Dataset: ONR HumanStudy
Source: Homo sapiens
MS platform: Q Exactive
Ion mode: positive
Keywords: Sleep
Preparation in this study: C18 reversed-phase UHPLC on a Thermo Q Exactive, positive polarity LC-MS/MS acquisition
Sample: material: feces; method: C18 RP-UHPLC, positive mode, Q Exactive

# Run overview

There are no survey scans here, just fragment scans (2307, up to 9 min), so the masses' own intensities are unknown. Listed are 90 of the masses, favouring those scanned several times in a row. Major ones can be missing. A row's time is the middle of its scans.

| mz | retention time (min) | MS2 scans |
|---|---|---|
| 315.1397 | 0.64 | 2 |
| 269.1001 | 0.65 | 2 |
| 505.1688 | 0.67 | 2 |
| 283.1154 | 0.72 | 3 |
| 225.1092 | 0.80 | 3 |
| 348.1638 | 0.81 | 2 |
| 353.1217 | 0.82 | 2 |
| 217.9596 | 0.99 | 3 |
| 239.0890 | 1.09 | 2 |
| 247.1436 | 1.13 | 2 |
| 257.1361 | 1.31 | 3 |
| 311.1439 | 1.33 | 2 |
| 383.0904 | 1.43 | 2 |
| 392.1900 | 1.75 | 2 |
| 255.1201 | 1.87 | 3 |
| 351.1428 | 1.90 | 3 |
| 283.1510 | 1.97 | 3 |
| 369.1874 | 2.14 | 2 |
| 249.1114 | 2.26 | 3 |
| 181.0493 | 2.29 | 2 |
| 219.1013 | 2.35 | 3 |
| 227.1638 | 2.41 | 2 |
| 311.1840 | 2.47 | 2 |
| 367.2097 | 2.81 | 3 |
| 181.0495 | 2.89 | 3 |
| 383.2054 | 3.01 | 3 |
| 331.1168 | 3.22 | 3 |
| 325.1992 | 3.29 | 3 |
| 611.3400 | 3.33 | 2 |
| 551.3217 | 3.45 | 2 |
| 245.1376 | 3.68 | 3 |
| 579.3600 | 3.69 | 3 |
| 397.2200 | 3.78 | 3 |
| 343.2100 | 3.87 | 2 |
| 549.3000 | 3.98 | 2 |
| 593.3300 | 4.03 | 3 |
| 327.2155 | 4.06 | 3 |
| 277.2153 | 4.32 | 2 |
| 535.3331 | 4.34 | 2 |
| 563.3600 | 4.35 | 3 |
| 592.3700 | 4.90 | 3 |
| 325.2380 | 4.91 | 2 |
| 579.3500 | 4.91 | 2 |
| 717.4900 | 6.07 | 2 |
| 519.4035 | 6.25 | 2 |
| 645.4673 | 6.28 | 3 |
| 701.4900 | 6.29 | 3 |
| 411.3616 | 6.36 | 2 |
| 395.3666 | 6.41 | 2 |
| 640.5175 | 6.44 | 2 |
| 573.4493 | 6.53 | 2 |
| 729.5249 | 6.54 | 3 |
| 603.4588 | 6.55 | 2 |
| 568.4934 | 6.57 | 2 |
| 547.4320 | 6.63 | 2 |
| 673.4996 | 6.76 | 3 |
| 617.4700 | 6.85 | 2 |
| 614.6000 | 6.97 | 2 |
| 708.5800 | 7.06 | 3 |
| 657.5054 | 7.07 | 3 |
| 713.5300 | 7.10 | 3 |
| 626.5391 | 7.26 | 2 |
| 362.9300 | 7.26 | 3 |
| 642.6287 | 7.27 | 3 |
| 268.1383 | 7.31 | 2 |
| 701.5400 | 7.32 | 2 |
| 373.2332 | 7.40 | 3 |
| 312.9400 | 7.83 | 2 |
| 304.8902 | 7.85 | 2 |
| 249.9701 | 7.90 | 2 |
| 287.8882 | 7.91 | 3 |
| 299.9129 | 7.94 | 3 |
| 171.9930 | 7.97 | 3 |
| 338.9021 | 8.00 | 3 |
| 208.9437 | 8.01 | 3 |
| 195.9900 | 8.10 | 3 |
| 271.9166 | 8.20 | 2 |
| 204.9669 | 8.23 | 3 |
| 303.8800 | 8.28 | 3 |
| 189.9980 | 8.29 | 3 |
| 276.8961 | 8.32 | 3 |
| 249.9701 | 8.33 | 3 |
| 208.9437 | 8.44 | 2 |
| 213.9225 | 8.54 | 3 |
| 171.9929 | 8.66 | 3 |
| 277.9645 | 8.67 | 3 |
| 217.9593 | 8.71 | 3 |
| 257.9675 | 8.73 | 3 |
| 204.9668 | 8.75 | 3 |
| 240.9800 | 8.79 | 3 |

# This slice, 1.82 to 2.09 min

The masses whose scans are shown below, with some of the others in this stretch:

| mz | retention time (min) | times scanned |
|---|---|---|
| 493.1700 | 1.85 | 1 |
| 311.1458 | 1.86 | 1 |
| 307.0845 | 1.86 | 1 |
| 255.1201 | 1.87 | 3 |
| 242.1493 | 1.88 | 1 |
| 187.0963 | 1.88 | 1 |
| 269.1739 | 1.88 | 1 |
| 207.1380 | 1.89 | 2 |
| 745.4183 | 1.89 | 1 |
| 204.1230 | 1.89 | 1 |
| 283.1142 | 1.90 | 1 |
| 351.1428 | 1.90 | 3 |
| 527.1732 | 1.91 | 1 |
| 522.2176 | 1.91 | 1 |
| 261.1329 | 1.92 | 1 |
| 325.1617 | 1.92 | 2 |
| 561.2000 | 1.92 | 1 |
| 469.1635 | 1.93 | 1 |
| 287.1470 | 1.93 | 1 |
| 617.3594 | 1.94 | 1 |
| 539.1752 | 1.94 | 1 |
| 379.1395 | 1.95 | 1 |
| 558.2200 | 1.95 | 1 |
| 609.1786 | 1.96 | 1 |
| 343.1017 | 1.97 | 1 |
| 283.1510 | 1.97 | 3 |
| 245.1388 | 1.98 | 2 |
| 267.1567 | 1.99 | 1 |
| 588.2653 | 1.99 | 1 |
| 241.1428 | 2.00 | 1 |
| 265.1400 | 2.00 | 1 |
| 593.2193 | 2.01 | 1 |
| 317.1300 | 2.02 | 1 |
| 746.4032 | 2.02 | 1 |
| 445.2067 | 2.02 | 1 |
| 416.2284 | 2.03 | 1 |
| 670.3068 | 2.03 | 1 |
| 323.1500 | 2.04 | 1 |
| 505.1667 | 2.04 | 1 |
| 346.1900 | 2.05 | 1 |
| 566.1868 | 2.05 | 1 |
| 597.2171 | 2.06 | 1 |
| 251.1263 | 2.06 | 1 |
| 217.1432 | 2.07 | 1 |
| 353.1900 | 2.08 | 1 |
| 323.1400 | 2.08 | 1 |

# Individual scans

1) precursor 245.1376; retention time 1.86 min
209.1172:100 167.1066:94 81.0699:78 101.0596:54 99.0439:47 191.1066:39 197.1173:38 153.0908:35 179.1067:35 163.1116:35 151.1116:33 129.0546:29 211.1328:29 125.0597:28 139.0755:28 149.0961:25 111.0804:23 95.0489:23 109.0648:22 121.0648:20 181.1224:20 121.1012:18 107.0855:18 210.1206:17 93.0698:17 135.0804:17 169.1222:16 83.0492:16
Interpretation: Composition C12H21O5+; not identified further. Estimated probability 1.00.
Annotated peaks: 81.0699 = C6H9+; 83.0492 = C5H7O+; 93.0698 = C7H9+; 95.0489 = C6H7O+; 99.0439 = C5H7O2+; 101.0596 = C5H9O2+; 107.0855 = C8H11+; 109.0648 = C7H9O+; 111.0804 = C7H11O+; 121.0648 = C8H9O+; 125.0597 = C7H9O2+; 129.0546 = C6H9O3+; 135.0804 = C9H11O+; 139.0755 = C8H11O2+; 151.1116 = C10H15O+ (loss of C2H6O4); 153.0908 = C9H13O2+ (loss of C3H8O3); 163.1116 = C11H15O+; 167.1066 = C10H15O2+ (loss of C2H6O3); 169.1222 = C10H17O2+ (loss of C2H4O3); 179.1067 = C11H15O2+; 181.1224 = C11H17O2+ (loss of CH2O2 + H2O); 191.1066 = C12H15O2+ (loss of 3 H2O); 197.1173 = C11H17O3+ (loss of CH4O2); 209.1172 = C12H17O3+ (loss of 2 H2O)

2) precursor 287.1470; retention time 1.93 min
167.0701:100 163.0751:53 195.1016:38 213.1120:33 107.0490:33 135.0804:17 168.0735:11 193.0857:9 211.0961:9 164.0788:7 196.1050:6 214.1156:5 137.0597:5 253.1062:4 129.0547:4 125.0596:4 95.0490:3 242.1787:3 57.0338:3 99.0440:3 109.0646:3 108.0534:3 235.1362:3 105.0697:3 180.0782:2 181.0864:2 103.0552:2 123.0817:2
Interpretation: Likely formula C14H22O6 ([M+H]+, ion C14H23O6+). Estimated probability 0.85.
Annotated peaks: 107.0490 = C7H7O+; 129.0547 = C6H9O3+; 135.0804 = C9H11O+; 137.0597 = C8H9O2+; 167.0701 = C9H11O3+; 193.0857 = C11H13O3+; 195.1016 = C11H15O3+ (loss of C3H8O3); 211.0961 = C11H15O4+ (loss of C3H8O2); 213.1120 = C11H17O4+ (loss of C3H6O2); 253.1062 = C13H17O5+
Possible structures for C14H22O6 [M+H]+ (probability): COc1cc(CCCO)cc(OC)c1OC(CO)CO (0.14); none of these (0.86)

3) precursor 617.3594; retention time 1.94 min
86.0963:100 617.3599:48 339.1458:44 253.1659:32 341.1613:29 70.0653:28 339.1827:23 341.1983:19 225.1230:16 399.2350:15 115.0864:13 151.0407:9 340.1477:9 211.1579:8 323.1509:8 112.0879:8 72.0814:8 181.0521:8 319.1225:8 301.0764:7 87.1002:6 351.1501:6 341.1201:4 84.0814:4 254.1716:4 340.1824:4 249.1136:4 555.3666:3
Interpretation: Likely formula C26H48N8O9 ([M+H]+, ion C26H49N8O9+). A better scan would help confirm this. Estimated probability 0.72.
Annotated peaks: 70.0653 = C4H8N+; 72.0814 = C4H10N+; 86.0963 = C5H12N+; 115.0864 = C5H11N2O+; 225.1230 = C11H17N2O3+; 341.1613 = C17H25O7+; 341.1983 = C18H29O6+; 351.1501 = C12H23N4O8+; 617.3599 = C26H49N8O9+ precursor

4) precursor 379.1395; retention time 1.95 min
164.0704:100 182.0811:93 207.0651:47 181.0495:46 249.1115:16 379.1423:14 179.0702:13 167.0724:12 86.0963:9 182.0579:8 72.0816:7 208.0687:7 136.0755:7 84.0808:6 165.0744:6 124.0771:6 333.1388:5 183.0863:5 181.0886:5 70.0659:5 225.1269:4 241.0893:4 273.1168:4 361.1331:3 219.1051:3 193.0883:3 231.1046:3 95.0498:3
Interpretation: Tentative composition C20H19N4O4+. Estimated probability 0.55.
Annotated peaks: 70.0659 = C4H8N+; 72.0816 = C4H10N+; 84.0808 = C5H10N+; 136.0755 = C8H10NO+; 164.0704 = C9H10NO2+; 179.0702 = C10H11O3+; 182.0811 = C9H12NO3+; 225.1269 = C16H17O+; 379.1423 = C20H19N4O4+ precursor

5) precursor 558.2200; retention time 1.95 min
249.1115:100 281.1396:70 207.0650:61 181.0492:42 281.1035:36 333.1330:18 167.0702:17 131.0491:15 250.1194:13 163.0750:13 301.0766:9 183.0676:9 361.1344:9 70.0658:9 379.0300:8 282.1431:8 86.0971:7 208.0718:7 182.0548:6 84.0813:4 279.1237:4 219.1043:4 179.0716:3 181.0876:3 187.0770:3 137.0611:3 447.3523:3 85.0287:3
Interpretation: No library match. No confident formula. By mass alone: 86.0971 C5H12N+, 70.0658 C4H8N+.

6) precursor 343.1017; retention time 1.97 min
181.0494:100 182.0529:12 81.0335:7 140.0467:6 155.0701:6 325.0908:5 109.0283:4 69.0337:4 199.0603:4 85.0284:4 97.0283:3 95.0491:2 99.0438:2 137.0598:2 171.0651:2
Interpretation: Tentatively COc1cc(C(=O)OCC2OC(O)C(O)C(O)C2O)cc(OC)c1O or a related isomer (C15H20O10, [M+H-H2O]+). Estimated probability 0.52. Class: Tannins.
Annotated peaks: 81.0335 = C5H5O+; 155.0701 = C8H11O3+; 181.0494 = C9H9O4+; 325.0908 = C15H17O8+ (loss of H2O)
Possible structures for C15H20O10 [M+H-H2O]+ (probability): COc1cc(C(=O)OCC2OC(O)C(O)C(O)C2O)cc(OC)c1O (0.35); Benzoic acid + 1O, 2MeO, O-Hex, COc1cc(C(=O)OC2OC(CO)C(O)C(O)C2O)cc(OC)c1O (0.05); none of these (0.60)

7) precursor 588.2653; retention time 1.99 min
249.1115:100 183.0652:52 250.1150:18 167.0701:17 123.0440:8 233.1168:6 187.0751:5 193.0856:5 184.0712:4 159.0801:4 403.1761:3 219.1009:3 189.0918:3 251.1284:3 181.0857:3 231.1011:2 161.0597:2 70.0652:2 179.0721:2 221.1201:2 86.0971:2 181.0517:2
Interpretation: Tentative composition C27H42NO13+. Estimated probability 0.80.
Annotated peaks: 123.0440 = C7H7O2+; 167.0701 = C9H11O3+; 183.0652 = C9H11O4+; 187.0751 = C12H11O2+; 193.0856 = C11H13O3+; 233.1168 = C14H17O3+; 249.1115 = C14H17O4+

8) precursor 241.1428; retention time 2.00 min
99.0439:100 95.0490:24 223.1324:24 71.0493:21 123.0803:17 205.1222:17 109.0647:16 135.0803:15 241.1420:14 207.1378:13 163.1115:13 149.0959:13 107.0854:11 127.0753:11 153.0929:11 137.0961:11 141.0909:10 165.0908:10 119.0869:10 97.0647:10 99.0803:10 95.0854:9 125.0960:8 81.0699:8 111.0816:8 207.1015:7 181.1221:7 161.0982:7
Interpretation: Likely formula C13H20O4 ([M+H]+, ion C13H21O4+). Estimated probability 0.82.
Annotated peaks: 71.0493 = C4H7O+; 81.0699 = C6H9+; 95.0490 = C6H7O+; 95.0854 = C7H11+; 97.0647 = C6H9O+; 99.0439 = C5H7O2+; 99.0803 = C6H11O+; 107.0854 = C8H11+; 109.0647 = C7H9O+; 111.0816 = C7H11O+; 127.0753 = C7H11O2+; 135.0803 = C9H11O+; 137.0961 = C9H13O+; 141.0909 = C8H13O2+; 163.1115 = C11H15O+ (loss of C2H6O3); 165.0908 = C10H13O2+ (loss of C3H8O2); 181.1221 = C11H17O2+ (loss of C2H4O2); 205.1222 = C13H17O2+ (loss of 2 H2O); 207.1015 = C12H15O3+; 223.1324 = C13H19O3+ (loss of H2O); 241.1420 = C13H21O4+ precursor

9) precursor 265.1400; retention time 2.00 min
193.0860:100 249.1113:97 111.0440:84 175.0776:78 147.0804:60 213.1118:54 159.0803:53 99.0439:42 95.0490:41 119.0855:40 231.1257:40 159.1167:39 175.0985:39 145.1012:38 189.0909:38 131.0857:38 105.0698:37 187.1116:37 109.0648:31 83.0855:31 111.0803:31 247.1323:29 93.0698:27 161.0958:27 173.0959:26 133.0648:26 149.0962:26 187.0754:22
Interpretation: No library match. Candidate ion formulas, none certain: C13H22NaO4+, score 0.10. By mass alone: 93.0698 C7H9+, 83.0855 C6H11+.

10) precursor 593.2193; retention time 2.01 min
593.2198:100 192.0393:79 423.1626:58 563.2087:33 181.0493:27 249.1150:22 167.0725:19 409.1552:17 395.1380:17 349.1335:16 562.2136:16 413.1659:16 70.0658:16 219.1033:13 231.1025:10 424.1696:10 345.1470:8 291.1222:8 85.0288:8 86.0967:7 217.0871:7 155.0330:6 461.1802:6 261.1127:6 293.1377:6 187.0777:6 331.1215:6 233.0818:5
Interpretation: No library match. No confident formula. Losses from the precursor: CH2O to 563.2087. By mass alone: 86.0967 C5H12N+, 85.0288 C4H5O2+, 70.0658 C4H8N+. Commonly read as 70.0658 (proline immonium), though other structures fit.

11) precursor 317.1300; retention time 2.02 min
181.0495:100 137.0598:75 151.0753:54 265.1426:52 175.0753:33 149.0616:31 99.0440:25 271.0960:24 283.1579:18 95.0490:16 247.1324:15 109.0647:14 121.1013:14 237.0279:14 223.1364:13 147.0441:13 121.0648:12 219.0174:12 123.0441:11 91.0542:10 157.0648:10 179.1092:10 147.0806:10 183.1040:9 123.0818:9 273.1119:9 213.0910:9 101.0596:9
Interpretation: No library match. No confident formula. By mass alone: 91.0542 C7H7+.

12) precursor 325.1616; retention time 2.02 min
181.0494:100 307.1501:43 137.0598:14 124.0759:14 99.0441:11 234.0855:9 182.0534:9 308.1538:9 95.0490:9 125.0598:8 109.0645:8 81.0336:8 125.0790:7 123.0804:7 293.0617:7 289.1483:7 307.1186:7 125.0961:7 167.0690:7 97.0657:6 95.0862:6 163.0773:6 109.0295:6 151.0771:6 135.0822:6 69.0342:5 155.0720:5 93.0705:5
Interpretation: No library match. No confident formula. Losses from the precursor: H2O to 307.1501. By mass alone: 109.0295 C6H5O2+, 97.0657 C6H9O+, 95.0862 C7H11+, 93.0705 C7H9+.

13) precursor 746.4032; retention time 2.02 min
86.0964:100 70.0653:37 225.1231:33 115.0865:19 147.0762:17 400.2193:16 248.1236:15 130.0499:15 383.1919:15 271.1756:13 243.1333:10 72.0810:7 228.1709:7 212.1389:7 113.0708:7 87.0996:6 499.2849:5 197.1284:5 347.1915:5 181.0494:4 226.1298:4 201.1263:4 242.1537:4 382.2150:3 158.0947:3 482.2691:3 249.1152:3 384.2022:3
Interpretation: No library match. No confident formula. By mass alone: 130.0499 C5H8NO3+, 115.0865 C5H11N2O+, 113.0708 C5H9N2O+, 86.0964 C5H12N+, 72.0810 C4H10N+, 70.0653 C4H8N+. Commonly read as 86.0964 (leucine or isoleucine immonium), 70.0653 (proline immonium), though other structures fit.

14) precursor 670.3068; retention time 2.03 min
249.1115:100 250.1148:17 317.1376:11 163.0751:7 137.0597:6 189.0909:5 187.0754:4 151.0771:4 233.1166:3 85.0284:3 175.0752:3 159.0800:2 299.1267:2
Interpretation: Likely formula C32H44O14 ([M+NH4]+, ion C32H48NO14+). Estimated probability 0.98. Class: Lignan glycosides.
Annotated peaks: 137.0597 = C8H9O2+; 163.0751 = C10H11O2+; 187.0754 = C12H11O2+; 189.0909 = C12H13O2+; 249.1115 = C14H17O4+; 317.1376 = C18H21O5+

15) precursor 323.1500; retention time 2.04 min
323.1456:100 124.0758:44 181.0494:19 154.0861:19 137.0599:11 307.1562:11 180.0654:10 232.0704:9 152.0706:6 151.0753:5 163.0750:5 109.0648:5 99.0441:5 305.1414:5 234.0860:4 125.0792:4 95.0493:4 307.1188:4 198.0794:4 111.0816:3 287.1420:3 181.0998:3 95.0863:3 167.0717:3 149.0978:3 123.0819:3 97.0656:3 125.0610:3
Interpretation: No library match. Candidate ion formulas, none certain: C18H19N4O2+, score 0.55. Top candidate: [M+H]+ of C18H18N4O2. Assuming C18H19N4O2+: assigned product ions: 307.1188 C17H15N4O2+, 305.1414 C18H17N4O+, 181.0998 C14H13+, 163.0750 C10H11O2+, 154.0861 C8H12NO2+, 152.0706 C8H10NO2+, 151.0753 C9H11O2+, 137.0599 C8H9O2+, 124.0758 C7H10NO+, 111.0816 C7H11O+, 109.0648 C7H9O+, 99.0441 C5H7O2+, 97.0656 C6H9O+, 95.0863 C7H11+, 95.0493 C6H7O+. Losses from the precursor: H2O to 305.1414.

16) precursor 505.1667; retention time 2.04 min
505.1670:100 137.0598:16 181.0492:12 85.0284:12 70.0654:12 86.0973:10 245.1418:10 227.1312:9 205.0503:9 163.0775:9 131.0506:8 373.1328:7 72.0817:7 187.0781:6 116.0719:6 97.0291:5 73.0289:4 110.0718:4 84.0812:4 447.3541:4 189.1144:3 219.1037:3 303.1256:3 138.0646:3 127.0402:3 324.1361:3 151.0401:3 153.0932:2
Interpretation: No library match. No confident formula. By mass alone: 116.0719 C5H10NO2+, 86.0973 C5H12N+, 85.0284 C4H5O2+, 84.0812 C5H10N+, 73.0289 C3H5O2+, 72.0817 C4H10N+, 70.0654 C4H8N+. Commonly read as 86.0973 (leucine or isoleucine immonium), 84.0812 (lysine or pipecolate immonium), 70.0654 (proline immonium), though other structures fit.

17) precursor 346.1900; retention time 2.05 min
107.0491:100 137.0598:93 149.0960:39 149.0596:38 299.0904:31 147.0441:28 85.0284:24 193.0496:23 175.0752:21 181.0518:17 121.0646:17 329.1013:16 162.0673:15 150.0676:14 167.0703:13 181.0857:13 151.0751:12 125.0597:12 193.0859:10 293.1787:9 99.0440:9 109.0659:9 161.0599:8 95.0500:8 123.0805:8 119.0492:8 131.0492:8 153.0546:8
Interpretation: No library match. No confident formula. By mass alone: 109.0659 C7H9O+, 95.0500 C6H7O+, 85.0284 C4H5O2+.

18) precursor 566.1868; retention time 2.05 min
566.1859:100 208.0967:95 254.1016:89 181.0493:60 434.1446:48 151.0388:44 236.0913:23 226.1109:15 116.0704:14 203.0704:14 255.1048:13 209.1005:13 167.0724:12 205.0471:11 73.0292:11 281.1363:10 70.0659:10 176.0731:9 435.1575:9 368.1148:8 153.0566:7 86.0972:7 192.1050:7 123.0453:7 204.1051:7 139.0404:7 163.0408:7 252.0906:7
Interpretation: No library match. No confident formula. Losses from the precursor: C5H8O4 to 434.1446. By mass alone: 123.0453 C7H7O2+, 116.0704 C5H10NO2+, 86.0972 C5H12N+, 73.0292 C3H5O2+, 70.0659 C4H8N+.

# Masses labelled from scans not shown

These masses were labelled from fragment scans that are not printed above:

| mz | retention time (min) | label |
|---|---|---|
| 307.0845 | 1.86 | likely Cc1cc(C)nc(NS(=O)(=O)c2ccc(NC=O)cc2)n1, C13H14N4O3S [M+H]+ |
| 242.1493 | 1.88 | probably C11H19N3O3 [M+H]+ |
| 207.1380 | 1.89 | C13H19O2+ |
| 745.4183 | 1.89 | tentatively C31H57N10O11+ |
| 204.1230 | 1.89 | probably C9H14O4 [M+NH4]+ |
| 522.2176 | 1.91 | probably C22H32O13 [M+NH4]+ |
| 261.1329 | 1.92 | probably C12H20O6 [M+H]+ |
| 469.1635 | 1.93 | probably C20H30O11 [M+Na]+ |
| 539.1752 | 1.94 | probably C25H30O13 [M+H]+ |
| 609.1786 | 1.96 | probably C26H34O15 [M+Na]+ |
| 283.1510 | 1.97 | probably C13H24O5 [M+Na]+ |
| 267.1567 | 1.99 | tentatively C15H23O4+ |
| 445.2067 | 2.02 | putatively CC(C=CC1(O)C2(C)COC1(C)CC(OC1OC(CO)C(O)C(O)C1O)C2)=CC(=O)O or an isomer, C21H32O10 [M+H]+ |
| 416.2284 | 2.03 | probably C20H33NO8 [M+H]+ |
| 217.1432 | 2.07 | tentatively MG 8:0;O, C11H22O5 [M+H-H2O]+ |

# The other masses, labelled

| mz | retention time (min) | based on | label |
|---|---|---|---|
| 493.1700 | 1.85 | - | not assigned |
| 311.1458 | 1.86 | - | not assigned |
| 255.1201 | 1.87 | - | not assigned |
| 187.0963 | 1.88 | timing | probably [M+H]+ of the molecule that gives 204.1230 (C9H14O4) |
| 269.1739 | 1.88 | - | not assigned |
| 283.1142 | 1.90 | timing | probably [M+Na]+ of the molecule that gives 261.1329 (C12H20O6) |
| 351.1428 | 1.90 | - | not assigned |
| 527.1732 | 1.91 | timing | probably [M+Na]+ of the molecule that gives 522.2176 (C22H32O13) |
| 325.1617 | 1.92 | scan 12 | not assigned |
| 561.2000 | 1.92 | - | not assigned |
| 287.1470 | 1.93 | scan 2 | probably C14H22O6 [M+H]+ |
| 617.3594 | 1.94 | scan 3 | probably C26H48N8O9 [M+H]+ |
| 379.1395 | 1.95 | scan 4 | tentatively C20H19N4O4+ |
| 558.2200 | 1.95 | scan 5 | not assigned |
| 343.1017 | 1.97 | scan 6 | tentatively COc1cc(C(=O)OCC2OC(O)C(O)C(O)C2O)cc(OC)c1O or an isomer, C15H20O10 [M+H-H2O]+ |
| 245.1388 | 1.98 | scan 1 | C12H21O5+ |
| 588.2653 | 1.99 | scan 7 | tentatively C27H42NO13+ |
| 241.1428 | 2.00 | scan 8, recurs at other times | probably C13H20O4 [M+H]+ (perhaps background, or a peak's tail) |
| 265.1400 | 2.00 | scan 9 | not assigned |
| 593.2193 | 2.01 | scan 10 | not assigned |
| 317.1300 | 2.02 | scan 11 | not assigned |
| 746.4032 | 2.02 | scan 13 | not assigned |
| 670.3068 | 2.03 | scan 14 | probably C32H44O14 [M+NH4]+ |
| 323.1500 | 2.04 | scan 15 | not assigned |
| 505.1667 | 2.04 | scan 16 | not assigned |
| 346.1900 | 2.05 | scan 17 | not assigned |
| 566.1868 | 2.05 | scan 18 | not assigned |
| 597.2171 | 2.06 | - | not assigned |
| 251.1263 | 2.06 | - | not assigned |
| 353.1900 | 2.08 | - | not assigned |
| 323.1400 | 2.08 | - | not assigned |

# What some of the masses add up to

- At 1.89 min, 2 masses probably come from one molecule, C9H14O4: 204.1230 [M+NH4]+ and 187.0963 [M+H]+.
- At 1.91 min, 2 masses probably come from one molecule, C22H32O13: 522.2176 [M+NH4]+ and 527.1732 [M+Na]+.
- At 1.92 min, 2 masses probably come from one molecule, C12H20O6: 261.1329 [M+H]+ and 283.1142 [M+Na]+.